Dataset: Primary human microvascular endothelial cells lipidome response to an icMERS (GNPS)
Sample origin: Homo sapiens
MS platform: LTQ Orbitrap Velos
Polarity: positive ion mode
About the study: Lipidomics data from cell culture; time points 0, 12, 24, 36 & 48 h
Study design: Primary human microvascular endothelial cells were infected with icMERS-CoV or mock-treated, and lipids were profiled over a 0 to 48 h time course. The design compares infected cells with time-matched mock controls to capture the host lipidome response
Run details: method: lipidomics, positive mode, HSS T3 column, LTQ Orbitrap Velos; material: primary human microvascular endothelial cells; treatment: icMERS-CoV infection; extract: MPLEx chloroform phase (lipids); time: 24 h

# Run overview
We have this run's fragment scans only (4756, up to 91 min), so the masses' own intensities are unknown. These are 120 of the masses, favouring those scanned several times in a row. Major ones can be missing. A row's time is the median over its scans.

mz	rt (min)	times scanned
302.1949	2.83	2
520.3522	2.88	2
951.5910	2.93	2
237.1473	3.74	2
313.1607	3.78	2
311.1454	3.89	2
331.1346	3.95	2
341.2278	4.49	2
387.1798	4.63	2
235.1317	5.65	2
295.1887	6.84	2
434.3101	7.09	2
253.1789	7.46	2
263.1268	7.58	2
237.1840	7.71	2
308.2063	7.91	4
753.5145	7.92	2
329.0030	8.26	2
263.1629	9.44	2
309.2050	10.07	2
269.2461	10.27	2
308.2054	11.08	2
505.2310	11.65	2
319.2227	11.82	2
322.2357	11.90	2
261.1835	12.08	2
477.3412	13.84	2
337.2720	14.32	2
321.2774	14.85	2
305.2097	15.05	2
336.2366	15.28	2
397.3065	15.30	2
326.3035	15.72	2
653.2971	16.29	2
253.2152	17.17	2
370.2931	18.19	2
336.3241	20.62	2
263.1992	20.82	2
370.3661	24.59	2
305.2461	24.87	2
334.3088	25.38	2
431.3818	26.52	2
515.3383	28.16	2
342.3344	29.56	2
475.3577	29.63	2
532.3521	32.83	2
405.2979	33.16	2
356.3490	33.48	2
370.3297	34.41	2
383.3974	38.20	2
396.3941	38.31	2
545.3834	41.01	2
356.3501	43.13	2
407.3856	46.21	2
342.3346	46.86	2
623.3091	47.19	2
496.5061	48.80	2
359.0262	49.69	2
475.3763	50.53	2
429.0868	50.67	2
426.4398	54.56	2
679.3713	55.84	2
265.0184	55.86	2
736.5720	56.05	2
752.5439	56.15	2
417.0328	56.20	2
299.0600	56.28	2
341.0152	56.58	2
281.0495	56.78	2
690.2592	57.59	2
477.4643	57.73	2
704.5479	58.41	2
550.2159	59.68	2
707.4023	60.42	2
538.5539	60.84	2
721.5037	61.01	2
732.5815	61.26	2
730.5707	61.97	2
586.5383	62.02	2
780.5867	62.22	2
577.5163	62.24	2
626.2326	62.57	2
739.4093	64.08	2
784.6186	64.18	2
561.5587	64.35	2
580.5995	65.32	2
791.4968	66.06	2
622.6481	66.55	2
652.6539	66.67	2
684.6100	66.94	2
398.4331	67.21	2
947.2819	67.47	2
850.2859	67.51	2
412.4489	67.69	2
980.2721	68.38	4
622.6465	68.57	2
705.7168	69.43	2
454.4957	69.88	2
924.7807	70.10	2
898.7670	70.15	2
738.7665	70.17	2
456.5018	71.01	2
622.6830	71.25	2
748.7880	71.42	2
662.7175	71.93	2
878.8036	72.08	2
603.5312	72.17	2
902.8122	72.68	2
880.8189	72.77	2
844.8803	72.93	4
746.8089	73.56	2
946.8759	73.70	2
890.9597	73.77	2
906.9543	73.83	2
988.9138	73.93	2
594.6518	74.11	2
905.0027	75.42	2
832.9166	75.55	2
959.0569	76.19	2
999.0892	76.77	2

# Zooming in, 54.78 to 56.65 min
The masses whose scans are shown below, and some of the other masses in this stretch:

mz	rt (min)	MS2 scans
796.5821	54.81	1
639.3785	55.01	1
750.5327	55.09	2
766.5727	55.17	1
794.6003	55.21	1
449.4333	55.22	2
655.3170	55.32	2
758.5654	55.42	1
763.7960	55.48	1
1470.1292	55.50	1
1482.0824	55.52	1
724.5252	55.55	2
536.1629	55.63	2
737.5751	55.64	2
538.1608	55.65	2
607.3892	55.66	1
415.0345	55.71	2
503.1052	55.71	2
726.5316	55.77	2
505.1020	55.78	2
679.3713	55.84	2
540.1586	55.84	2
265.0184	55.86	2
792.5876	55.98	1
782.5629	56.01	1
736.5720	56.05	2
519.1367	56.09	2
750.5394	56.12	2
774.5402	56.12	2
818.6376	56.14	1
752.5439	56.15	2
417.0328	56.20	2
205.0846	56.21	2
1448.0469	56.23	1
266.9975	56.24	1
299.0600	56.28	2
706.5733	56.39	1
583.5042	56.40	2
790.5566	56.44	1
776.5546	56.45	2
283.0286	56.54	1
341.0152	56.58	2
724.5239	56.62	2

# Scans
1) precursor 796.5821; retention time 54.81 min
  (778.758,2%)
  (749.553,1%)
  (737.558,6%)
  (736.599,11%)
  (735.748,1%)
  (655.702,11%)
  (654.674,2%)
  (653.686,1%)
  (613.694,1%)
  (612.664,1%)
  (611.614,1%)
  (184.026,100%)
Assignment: Tentative composition C45H83NO8P+. This scan alone may not settle the call. Much of the strong signal is not assigned to this ion.

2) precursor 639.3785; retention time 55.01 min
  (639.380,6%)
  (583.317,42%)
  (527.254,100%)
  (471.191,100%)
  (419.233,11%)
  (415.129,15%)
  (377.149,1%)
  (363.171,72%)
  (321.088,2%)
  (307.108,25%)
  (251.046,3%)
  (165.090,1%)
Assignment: Ranked ion formulas (unconfirmed): C38H56O6P+, score 0.44; C28H55N4O12+, score 0.09. Losses from the precursor: C4H8 to 583.317.

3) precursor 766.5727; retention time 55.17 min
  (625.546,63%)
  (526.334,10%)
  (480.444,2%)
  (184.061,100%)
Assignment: Likely the lipid PC 36:3 (C44H82NO8P, [M+H-H2O]+). This scan alone may not settle the call.
Assigned peaks:
  184.061 C8H10NO4+

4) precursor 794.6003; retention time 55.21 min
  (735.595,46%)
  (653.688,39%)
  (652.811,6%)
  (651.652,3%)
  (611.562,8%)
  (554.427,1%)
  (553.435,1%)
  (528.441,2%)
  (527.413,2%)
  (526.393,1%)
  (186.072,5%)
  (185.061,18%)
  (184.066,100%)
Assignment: Tentative composition C46H85NO7P+. This scan alone may not settle the call.

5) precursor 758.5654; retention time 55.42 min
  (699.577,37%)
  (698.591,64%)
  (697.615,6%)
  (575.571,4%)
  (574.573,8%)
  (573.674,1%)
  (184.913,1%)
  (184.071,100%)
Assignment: Tentative composition C42H81NO8P+.

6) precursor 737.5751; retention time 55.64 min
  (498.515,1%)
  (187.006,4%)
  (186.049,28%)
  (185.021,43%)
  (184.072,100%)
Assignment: Tentatively the lipid PC 31:0 (C39H78NO8P, [M+NH4]+).
Assigned peaks:
  184.072 C5H15NO4P+
  185.021 C4H10O6P+

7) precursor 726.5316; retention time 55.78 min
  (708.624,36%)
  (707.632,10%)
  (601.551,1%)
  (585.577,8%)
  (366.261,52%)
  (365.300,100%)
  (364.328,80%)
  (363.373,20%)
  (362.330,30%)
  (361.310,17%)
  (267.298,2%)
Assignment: Tentative composition C41H75NO7P+. The selected precursor is its M+2 isotope peak.

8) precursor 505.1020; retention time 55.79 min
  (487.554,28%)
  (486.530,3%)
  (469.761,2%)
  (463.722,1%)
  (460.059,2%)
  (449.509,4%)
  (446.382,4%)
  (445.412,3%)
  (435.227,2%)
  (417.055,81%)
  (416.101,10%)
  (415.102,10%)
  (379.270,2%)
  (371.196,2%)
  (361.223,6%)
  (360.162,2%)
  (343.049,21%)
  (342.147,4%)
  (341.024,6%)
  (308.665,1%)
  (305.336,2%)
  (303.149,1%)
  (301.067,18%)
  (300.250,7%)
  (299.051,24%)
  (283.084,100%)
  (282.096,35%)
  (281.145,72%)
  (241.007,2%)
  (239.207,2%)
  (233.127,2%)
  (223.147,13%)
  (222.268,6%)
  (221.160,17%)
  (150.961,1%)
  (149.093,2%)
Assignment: Reads as siloxane background ion. This scan alone may not settle the call.

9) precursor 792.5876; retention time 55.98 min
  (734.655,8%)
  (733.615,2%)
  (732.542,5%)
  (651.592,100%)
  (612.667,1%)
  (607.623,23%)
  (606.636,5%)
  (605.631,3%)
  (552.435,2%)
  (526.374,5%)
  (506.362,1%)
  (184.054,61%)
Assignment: Tentative composition C46H83NO7P+. This scan alone may not settle the call.

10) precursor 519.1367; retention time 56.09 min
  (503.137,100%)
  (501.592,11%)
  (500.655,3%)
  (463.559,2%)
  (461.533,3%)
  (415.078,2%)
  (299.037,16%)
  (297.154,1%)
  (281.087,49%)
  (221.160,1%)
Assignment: Reads as siloxane background ion. This scan alone may not settle the call.

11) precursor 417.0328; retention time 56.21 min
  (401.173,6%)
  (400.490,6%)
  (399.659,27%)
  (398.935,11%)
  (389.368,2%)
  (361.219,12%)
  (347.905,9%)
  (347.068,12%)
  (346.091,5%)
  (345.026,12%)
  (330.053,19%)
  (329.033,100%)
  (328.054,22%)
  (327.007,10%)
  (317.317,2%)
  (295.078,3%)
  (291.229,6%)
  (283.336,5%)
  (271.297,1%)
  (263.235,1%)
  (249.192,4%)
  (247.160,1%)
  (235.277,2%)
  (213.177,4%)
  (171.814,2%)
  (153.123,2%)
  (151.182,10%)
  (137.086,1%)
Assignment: Reads as inorganic or metal-containing ion. This scan alone may not settle the call.

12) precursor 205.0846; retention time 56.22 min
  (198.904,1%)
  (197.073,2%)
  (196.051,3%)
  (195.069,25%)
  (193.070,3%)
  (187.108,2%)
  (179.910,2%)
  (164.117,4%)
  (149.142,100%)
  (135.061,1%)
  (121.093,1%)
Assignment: Tentative composition C12H13O3+. This scan alone may not settle the call. Much of the strong signal is not assigned to this ion.

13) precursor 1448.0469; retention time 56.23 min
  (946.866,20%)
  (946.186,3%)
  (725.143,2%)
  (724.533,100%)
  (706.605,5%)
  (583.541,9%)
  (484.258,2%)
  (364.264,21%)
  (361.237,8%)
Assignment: Tentative composition C82H149N2O14P2+. Another ion of the same compound would help confirm this. Much of the strong signal is not assigned to this ion.

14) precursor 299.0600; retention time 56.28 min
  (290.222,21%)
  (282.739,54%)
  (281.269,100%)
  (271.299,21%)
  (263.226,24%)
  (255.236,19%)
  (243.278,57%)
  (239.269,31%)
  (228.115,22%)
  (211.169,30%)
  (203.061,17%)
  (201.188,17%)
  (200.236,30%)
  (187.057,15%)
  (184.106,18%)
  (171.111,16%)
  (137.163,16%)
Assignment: Tentative composition C12H16N2O3PS+.

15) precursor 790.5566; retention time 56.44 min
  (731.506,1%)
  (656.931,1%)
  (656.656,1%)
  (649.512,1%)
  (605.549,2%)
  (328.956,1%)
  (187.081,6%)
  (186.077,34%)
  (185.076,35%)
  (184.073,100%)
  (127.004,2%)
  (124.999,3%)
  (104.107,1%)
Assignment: Ion C42H81NO10P+, likely [M+H]+ of C42H80NO10P; structure open. This scan alone may not settle the call.
Assigned peaks:
  184.073 C5H15NO4P+

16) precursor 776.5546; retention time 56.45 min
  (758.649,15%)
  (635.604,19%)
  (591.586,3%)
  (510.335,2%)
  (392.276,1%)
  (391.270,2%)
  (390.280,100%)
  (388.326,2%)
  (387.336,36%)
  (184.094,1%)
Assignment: The ion is C45H79NO7P+. This scan alone may not settle the call.

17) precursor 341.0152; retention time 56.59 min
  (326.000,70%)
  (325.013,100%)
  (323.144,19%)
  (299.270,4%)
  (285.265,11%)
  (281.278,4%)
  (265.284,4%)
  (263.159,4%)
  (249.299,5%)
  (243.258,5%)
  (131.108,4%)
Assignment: Tentative composition C14H14ClN2O2S2+. This scan alone may not settle the call.

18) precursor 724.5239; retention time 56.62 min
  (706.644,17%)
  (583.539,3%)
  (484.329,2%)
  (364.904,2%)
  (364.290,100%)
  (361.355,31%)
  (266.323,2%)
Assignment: The ion is C41H75NO7P+. This scan alone may not settle the call.

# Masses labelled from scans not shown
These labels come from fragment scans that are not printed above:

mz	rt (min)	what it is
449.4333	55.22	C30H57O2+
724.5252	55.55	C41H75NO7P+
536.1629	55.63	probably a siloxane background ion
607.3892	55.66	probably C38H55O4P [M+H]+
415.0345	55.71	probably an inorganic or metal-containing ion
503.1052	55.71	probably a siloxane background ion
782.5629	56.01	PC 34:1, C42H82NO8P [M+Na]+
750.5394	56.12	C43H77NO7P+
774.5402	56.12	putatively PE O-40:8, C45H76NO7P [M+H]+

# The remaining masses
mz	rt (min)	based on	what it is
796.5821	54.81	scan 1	tentatively C45H83NO8P+ (the spectrum may be mixed)
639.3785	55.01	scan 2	unknown
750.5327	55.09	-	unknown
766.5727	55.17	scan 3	likely PC 36:3, C44H82NO8P [M+H-H2O]+
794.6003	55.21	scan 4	tentatively C46H85NO7P+
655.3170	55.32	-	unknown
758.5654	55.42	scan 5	tentatively C42H81NO8P+
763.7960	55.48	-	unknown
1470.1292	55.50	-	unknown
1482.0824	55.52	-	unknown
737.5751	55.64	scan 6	tentatively PC 31:0, C39H78NO8P [M+NH4]+
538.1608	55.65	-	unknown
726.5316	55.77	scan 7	perhaps an isotope peak of C41H75NO7P+
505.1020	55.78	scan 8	probably a siloxane background ion
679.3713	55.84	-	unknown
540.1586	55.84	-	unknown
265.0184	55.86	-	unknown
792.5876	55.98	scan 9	tentatively C46H83NO7P+
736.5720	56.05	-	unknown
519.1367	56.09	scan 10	probably a siloxane background ion
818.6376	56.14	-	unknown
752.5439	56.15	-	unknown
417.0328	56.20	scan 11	probably an inorganic or metal-containing ion
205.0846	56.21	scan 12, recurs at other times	tentatively C12H13O3+ (the spectrum may be mixed) (perhaps background, or a peak's tail)
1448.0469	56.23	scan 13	tentatively C82H149N2O14P2+ (the spectrum may be mixed)
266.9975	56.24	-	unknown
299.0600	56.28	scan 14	tentatively C12H16N2O3PS+
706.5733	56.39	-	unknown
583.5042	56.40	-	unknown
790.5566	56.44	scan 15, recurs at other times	probably C42H80NO10P [M+H]+ (perhaps background, or a peak's tail)
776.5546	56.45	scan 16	probably C45H79NO7P+
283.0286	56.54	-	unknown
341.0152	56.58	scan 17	tentatively C14H14ClN2O2S2+
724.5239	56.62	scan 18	probably C41H75NO7P+